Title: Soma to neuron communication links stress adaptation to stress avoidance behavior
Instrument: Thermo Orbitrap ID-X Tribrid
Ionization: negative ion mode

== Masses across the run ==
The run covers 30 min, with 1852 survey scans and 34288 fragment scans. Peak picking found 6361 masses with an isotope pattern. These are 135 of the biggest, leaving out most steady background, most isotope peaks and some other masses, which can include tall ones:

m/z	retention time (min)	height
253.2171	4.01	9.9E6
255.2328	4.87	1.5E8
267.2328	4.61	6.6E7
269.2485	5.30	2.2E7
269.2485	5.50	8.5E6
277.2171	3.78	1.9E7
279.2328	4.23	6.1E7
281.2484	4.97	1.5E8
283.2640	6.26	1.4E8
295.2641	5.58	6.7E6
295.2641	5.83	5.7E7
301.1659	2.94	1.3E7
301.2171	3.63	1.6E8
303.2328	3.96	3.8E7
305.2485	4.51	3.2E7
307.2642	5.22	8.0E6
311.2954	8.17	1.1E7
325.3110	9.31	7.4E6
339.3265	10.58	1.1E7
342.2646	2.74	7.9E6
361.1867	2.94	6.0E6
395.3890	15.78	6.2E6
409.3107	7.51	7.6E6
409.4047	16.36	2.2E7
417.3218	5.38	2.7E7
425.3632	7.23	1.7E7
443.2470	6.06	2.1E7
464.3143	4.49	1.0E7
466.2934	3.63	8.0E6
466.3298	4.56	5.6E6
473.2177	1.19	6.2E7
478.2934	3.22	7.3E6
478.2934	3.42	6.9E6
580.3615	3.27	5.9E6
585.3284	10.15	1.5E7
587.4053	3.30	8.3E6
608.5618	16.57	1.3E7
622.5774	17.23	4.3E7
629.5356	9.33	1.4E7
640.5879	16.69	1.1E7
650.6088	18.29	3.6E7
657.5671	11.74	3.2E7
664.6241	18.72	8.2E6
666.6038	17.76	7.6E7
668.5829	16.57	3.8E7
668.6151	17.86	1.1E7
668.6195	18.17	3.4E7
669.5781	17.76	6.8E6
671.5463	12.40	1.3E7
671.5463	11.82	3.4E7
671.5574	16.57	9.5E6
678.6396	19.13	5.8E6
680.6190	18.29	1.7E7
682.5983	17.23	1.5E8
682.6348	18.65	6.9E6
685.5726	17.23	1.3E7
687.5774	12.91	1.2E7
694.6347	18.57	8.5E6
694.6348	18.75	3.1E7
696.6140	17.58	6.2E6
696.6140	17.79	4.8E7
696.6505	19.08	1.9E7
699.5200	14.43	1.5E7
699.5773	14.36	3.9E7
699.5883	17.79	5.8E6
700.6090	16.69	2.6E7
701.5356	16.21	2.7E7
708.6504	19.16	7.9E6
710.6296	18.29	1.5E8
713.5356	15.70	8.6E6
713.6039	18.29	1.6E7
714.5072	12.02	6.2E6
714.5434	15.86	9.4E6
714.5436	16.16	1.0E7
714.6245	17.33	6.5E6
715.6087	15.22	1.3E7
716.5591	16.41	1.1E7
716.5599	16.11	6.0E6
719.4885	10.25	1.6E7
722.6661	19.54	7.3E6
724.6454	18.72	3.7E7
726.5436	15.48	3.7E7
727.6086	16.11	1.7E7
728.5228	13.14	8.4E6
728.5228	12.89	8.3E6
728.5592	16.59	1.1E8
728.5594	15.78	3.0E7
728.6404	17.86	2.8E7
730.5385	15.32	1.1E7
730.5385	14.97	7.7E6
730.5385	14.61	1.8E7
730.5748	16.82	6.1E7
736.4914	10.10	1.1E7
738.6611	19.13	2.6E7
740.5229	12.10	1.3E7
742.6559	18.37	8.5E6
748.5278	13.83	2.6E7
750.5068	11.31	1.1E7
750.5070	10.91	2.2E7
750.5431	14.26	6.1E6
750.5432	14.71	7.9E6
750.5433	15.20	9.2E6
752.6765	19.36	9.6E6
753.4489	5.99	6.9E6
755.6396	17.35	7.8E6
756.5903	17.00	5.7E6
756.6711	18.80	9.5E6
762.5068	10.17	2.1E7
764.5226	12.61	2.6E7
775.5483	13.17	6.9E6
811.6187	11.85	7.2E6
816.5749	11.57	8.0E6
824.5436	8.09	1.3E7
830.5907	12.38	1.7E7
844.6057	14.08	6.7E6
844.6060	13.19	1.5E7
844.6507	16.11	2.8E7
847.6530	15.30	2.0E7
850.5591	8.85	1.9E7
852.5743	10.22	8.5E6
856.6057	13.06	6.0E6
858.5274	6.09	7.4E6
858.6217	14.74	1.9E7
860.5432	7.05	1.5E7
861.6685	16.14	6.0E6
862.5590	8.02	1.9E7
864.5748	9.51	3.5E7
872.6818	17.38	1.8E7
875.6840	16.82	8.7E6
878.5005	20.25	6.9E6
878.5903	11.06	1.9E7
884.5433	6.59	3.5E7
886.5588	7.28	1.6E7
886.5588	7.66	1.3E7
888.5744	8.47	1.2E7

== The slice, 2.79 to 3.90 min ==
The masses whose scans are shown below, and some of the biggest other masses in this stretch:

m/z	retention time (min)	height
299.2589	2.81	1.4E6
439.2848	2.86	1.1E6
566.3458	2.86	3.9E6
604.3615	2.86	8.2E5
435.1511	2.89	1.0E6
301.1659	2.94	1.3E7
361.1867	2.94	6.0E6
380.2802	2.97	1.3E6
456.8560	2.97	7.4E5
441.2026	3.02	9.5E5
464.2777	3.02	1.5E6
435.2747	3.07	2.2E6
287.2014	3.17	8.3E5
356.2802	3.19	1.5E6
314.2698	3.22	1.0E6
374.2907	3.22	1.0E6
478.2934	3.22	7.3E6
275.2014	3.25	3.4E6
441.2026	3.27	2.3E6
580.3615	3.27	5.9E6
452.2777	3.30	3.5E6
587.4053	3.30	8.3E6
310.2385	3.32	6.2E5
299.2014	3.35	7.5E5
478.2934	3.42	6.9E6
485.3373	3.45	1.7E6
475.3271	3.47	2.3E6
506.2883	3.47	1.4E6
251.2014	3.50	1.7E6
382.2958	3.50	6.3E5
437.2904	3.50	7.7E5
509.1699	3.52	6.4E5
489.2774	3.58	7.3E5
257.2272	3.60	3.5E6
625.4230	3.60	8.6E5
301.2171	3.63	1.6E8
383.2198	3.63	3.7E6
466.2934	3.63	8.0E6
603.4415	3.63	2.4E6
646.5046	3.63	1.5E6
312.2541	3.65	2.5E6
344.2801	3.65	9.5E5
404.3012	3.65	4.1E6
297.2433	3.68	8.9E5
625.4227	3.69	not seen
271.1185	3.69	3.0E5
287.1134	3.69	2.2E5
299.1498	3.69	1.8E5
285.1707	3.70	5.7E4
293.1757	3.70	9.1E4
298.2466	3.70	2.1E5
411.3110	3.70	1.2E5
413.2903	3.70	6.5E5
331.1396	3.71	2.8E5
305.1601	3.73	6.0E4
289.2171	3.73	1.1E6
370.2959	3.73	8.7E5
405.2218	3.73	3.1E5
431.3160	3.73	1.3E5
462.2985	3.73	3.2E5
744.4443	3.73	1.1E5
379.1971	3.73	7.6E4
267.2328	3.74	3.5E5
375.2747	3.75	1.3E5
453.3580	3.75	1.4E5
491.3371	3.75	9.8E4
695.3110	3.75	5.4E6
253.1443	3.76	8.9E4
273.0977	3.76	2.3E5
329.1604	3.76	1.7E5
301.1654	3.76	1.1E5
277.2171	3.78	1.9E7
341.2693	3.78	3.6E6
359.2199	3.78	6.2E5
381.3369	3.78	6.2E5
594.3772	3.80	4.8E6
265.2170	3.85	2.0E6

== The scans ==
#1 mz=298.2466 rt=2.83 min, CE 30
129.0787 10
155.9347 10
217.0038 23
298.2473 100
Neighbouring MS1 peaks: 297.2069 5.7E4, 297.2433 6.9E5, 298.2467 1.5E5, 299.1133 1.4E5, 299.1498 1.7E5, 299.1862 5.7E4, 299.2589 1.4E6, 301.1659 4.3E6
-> Ion formula probably C18H33O3-. The selected precursor is its M+1 isotope peak.

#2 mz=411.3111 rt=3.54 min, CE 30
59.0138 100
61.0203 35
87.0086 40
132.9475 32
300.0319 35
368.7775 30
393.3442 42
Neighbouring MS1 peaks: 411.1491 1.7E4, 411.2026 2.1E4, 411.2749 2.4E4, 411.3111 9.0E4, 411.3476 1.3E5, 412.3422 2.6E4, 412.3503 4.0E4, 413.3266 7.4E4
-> Ion formula probably C24H43O5-. A better scan would help confirm this. The spectrum may be mixed.

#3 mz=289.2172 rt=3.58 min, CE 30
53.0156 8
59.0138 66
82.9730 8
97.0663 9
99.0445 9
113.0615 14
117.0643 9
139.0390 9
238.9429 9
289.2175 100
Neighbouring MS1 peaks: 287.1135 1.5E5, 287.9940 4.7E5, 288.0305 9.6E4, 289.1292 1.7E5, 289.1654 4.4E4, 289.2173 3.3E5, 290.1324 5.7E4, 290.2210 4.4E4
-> Composition C19H29O2-; not identified further. A better scan would help confirm this. Confidence 0.91.
Assigned peaks:
- 59.0138 = C2H3O2-
- 97.0663 = C6H9O- (loss of C13H20O)
- 99.0445 = C5H7O2- (loss of C14H22)
- 113.0615 = C6H9O2- (loss of C13H20)
- 289.2175 = C19H29O2- precursor

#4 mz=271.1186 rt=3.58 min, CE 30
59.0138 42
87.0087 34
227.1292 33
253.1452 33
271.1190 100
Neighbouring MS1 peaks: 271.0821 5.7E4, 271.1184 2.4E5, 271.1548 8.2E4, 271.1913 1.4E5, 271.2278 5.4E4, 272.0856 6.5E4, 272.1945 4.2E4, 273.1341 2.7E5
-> Ion formula probably C13H19O6-. Confidence 0.54. The spectrum may be mixed.
Assigned peaks:
- 59.0138 = C2H3O2-
- 87.0087 = C3H3O3- (loss of C10H16O3)
- 227.1292 = C12H19O4- (loss of CO2)
- 271.1190 = C13H19O6- precursor

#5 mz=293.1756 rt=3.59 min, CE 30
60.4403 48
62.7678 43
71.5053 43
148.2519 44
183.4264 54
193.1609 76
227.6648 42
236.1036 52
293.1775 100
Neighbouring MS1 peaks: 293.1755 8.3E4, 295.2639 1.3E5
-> Ion formula probably C17H25O4-. A better scan would help confirm this. Some main peaks are unassigned, so the spectrum may be mixed.

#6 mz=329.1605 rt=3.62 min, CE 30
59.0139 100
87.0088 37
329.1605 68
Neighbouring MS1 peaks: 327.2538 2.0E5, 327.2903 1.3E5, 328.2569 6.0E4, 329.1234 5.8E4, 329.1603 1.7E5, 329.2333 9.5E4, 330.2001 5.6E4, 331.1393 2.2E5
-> Ion formula probably C16H25O7-. Confidence 0.68.
Assigned peaks:
- 59.0139 = C2H3O2-
- 87.0088 = C3H3O3-
- 329.1605 = C16H25O7- precursor

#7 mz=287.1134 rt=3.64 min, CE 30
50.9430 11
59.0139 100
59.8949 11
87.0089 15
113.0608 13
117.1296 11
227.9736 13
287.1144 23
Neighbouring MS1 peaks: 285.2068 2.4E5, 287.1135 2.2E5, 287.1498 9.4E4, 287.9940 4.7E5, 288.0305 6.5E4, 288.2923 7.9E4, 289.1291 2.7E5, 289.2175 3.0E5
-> Ion formula probably C13H19O7-. Confidence 0.56.
Assigned peaks:
- 59.0139 = C2H3O2-
- 87.0089 = C3H3O3-
- 113.0608 = C6H9O2- (loss of C7H10O5)
- 287.1144 = C13H19O7- precursor

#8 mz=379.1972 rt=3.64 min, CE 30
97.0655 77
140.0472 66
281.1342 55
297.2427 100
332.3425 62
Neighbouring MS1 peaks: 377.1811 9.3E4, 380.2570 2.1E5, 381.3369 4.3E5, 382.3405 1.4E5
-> Ion formula probably C17H31O9-. This ion alone may not settle the call.

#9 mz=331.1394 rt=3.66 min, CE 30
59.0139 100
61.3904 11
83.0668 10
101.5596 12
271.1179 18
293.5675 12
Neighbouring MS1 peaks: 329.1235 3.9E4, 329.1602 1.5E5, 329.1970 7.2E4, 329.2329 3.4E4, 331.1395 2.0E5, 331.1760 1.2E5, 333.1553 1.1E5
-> Composition C15H23O8-; not identified further. Confidence 0.99.
Assigned peaks:
- 59.0139 = C2H3O2-
- 271.1179 = C13H19O6- (loss of C2H4O2)

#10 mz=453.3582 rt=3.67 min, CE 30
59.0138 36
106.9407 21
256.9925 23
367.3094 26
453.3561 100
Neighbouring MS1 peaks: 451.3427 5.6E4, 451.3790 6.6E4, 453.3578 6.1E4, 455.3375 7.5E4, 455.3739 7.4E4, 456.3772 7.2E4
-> Ion formula probably C27H49O5-. A better scan would help confirm this.

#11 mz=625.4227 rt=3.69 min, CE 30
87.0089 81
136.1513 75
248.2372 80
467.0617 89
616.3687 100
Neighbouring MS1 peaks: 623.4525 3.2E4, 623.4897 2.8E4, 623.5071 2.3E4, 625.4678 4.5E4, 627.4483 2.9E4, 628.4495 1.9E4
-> Ion formula probably C40H58NaO4-. This ion alone may not settle the call. Some main peaks are unassigned, so the spectrum may be mixed.

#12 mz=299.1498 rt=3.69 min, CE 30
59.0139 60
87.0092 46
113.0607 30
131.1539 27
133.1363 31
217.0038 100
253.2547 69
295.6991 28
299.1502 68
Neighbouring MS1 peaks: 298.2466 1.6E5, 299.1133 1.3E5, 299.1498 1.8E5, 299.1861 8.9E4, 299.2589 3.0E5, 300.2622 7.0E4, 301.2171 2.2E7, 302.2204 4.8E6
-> Composition C15H23O6-; not identified further. This ion alone may not settle the call. The spectrum may be mixed.

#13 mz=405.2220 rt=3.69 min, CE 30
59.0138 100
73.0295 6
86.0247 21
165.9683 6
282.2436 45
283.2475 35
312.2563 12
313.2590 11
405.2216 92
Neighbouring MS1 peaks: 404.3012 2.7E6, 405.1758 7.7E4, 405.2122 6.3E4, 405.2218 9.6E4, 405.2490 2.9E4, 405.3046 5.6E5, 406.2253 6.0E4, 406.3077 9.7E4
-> Not annotated. The spectrum may be mixed.

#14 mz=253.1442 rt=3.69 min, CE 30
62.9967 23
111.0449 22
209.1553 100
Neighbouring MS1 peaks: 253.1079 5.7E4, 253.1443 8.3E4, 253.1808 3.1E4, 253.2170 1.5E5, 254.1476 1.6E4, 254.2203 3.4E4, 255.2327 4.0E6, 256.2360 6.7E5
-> Ion C14H21O4-, likely [M-H]- of C14H22O4; structure open. Confidence 0.84. The spectrum may be mixed.
Structure candidates for C14H22O4 [M-H]-, most likely first:
- C=C1C(=O)OC(CCCCCCCC)C1C(=O)O, p=26%
- 4-methyl-2-octyl-5-oxo-2H-furan-3-carboxylic acid, CCCCCCCCC1OC(=O)C(C)=C1C(=O)O, p=5%
- none of these, p=69%
Assigned peaks:
- 111.0449 = C6H7O2- (loss of C8H14O2)
- 209.1553 = C13H21O2- (loss of CO2)

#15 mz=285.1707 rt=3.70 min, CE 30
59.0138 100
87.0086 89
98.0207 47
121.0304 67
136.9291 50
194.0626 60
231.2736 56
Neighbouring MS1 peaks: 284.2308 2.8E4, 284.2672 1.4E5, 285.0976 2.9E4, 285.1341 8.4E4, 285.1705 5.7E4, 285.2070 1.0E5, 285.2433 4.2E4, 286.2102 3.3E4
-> Ion formula probably C15H25O5-. A better scan would help confirm this. Confidence 0.87. The spectrum may be mixed.
Assigned peaks:
- 59.0138 = C2H3O2-
- 87.0086 = C3H3O3- (loss of C12H22O2)
- 121.0304 = C7H5O2-

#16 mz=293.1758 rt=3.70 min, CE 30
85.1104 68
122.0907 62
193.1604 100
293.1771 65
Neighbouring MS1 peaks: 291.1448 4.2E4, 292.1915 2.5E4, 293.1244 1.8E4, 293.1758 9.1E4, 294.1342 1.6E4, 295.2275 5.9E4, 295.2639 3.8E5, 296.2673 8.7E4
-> Composition C17H25O4-; not identified further. A better scan would help confirm this.

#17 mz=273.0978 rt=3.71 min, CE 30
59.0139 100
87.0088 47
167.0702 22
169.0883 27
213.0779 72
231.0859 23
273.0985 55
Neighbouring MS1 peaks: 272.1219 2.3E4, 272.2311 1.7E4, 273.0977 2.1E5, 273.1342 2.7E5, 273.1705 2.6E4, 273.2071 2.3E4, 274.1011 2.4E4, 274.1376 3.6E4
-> Composition C12H17O7-; not identified further. A better scan would help confirm this. Confidence 0.97. The spectrum may be mixed.
Assigned peaks:
- 59.0139 = C2H3O2-
- 87.0088 = C3H3O3- (loss of C9H14O4)
- 273.0985 = C12H17O7- precursor

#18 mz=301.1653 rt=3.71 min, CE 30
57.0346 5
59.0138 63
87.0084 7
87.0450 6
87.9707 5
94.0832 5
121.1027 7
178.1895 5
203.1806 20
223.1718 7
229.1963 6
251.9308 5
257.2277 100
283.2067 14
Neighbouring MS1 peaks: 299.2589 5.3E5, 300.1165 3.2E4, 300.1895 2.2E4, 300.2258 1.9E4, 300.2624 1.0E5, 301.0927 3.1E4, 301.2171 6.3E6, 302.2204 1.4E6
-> Composition C15H25O6-; not identified further. A better scan would help confirm this. The spectrum may be mixed.

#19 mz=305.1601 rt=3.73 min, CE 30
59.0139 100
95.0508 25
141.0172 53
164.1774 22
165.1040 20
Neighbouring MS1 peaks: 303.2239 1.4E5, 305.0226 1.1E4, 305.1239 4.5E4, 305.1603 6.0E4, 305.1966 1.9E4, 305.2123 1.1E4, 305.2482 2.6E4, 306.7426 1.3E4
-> Ion formula probably C14H25O7-. Confidence 0.85. The spectrum may be mixed.
Assigned peaks:
- 59.0139 = C2H3O2-
- 95.0508 = C6H7O-

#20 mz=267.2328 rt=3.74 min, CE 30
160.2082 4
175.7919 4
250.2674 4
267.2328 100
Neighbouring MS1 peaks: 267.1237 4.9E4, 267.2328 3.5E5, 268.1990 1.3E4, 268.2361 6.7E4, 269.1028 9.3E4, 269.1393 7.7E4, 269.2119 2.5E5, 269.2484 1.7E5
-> Composition C17H31O2-; not identified further. A better scan would help confirm this.

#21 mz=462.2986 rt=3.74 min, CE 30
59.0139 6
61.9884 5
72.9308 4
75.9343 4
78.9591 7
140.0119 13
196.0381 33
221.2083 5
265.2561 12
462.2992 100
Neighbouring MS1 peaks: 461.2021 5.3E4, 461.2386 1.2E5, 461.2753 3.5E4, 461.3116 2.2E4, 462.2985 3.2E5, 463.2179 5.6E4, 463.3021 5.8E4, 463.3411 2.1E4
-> Composition C23H45NO6P-; not identified further. Confidence 0.99.
Assigned peaks:
- 59.0139 = C2H3O2-
- 78.9591 = O3P-
- 140.0119 = C2H7NO4P-
- 196.0381 = C5H11NO5P-
- 462.2992 = C23H45NO6P- precursor

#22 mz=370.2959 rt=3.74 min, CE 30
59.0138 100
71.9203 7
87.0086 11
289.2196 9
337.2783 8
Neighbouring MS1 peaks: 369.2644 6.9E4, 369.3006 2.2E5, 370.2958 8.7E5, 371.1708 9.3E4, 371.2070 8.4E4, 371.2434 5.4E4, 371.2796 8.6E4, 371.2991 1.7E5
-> Composition C21H40NO4-; not identified further. Confidence 0.97.
Assigned peaks:
- 59.0138 = C2H3O2-
- 87.0086 = C3H3O3-

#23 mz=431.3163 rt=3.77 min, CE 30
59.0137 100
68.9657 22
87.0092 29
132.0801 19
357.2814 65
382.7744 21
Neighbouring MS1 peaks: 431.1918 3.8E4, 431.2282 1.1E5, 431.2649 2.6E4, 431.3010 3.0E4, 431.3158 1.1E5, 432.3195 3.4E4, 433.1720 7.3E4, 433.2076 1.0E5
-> Composition C27H43O4-; not identified further. Confidence 0.96.
Assigned peaks:
- 59.0137 = C2H3O2-
- 87.0092 = C3H3O3-

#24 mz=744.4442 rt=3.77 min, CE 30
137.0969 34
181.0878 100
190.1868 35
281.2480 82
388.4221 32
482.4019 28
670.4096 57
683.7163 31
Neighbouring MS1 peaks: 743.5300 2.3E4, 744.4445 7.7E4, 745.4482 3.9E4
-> Ion formula probably C38H67NO11P-. A better scan would help confirm this. Confidence 0.78.
Assigned peaks:
- 137.0969 = C9H13O-
- 181.0878 = C10H13O3-
- 281.2480 = C18H33O2-
- 670.4096 = C35H61NO9P- (loss of C3H6O2)

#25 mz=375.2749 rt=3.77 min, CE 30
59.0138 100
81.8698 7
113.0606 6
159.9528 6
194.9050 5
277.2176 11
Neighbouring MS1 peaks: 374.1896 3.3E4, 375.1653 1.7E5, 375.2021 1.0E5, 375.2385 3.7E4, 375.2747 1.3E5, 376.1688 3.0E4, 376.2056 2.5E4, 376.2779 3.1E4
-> Ion formula probably C20H39O6-. Confidence 0.70. The spectrum may be mixed.
Assigned peaks:
- 59.0138 = C2H3O2-
- 113.0606 = C6H9O2-
- 277.2176 = C18H29O2-

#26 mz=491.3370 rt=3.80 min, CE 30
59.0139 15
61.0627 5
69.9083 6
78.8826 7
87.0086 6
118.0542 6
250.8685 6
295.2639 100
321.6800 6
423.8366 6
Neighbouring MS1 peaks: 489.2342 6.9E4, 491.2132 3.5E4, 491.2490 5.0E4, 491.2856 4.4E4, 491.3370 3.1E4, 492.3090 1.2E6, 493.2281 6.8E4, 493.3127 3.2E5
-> Composition C29H47O6-; not identified further. This ion alone may not settle the call. Confidence 0.94.
Assigned peaks:
- 59.0139 = C2H3O2-
- 87.0086 = C3H3O3-
- 295.2639 = C19H35O2- (loss of C10H12O4)

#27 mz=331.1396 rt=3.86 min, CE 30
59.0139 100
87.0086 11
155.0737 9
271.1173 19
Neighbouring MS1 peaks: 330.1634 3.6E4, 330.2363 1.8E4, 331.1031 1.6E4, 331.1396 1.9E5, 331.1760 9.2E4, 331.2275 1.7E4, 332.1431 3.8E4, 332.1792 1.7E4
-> Composition C15H23O8-; not identified further. Confidence 0.99.
Assigned peaks:
- 59.0139 = C2H3O2-
- 87.0086 = C3H3O3-

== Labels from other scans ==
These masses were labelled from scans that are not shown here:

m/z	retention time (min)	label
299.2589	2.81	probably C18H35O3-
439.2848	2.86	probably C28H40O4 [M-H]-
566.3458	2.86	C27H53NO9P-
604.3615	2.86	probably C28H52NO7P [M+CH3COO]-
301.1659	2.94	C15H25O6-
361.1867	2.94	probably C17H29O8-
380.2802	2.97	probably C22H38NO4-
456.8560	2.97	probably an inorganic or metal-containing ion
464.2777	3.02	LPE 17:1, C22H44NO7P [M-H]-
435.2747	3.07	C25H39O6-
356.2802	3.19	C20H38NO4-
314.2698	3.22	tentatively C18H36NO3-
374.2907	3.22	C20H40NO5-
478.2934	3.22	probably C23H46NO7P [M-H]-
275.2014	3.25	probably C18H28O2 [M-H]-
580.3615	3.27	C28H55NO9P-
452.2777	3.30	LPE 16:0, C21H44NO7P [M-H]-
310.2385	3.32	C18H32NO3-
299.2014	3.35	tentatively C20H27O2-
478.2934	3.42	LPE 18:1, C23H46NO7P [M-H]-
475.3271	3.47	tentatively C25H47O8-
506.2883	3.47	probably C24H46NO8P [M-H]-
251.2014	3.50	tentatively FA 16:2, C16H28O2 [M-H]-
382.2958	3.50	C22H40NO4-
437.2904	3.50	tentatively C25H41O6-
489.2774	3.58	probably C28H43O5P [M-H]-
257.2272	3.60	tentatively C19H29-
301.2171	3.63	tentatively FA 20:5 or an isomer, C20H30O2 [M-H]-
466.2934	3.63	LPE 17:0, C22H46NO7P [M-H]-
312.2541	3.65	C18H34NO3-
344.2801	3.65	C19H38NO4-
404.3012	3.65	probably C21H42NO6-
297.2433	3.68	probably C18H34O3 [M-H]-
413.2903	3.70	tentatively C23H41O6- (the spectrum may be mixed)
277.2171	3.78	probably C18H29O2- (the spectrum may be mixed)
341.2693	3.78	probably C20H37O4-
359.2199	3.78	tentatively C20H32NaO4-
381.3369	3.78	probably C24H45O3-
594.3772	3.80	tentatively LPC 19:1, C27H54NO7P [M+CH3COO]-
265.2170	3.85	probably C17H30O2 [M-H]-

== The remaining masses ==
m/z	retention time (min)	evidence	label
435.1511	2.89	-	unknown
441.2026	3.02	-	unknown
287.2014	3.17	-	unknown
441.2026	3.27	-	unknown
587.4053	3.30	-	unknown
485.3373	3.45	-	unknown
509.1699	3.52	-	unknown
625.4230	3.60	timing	probably [2M+Na-2H]- of the molecule that gives 301.2171 (tentatively FA 20:5 or an isomer)
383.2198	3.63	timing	probably [M-H+CH3COONa]- of the molecule that gives 301.2171 (tentatively FA 20:5 or an isomer)
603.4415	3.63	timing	probably [2M-H]- of the molecule that gives 301.2171 (tentatively FA 20:5 or an isomer)
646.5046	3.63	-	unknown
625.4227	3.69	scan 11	tentatively C40H58NaO4- (the spectrum may be mixed) (not in the survey scan, so doubtful)
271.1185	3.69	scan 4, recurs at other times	tentatively C13H19O6- (the spectrum may be mixed) (perhaps background, or a peak's tail)
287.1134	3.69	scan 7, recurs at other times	tentatively C13H19O7- (perhaps background, or a peak's tail)
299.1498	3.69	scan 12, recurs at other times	probably C15H23O6- (the spectrum may be mixed) (perhaps background, or a peak's tail)
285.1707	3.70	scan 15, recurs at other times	tentatively C15H25O5- (the spectrum may be mixed) (perhaps background, or a peak's tail)
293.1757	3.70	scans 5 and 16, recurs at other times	tentatively C17H25O4- (the spectrum may be mixed) (perhaps background, or a peak's tail)
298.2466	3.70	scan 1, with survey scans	probably an isotope peak of 297.2433
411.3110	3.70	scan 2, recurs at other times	tentatively C24H43O5- (the spectrum may be mixed) (perhaps background, or a peak's tail)
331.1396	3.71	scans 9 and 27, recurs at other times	C15H23O8- (perhaps background, or a peak's tail)
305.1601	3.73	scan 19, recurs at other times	tentatively C14H25O7- (the spectrum may be mixed) (perhaps background, or a peak's tail)
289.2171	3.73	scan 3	probably C19H29O2-
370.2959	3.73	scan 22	C21H40NO4-
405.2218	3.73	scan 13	unknown
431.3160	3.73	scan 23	C27H43O4-
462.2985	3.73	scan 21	C23H45NO6P-
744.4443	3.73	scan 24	tentatively C38H67NO11P-
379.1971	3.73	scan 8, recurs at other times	tentatively C17H31O9- (perhaps background, or a peak's tail)
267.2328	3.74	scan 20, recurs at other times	probably C17H31O2- (perhaps background, or a peak's tail)
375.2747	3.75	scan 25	tentatively C20H39O6- (the spectrum may be mixed)
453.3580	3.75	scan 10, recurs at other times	tentatively C27H49O5- (perhaps background, or a peak's tail)
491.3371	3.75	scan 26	probably C29H47O6-
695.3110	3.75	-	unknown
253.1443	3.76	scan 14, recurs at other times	probably C14H22O4 [M-H]- (the spectrum may be mixed) (perhaps background, or a peak's tail)
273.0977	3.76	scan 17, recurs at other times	probably C12H17O7- (the spectrum may be mixed) (perhaps background, or a peak's tail)
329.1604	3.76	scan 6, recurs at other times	tentatively C16H25O7- (perhaps background, or a peak's tail)
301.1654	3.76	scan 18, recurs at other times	probably C15H25O6- (the spectrum may be mixed) (perhaps background, or a peak's tail)

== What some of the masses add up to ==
- At 3.63 min, 4 masses probably come from one molecule, tentatively FA 20:5 or an isomer (C20H30O2): 301.2171 [M-H]-, 383.2198 [M-H+CH3COONa]-, 603.4415 [2M-H]- and 625.4230 [2M+Na-2H]-.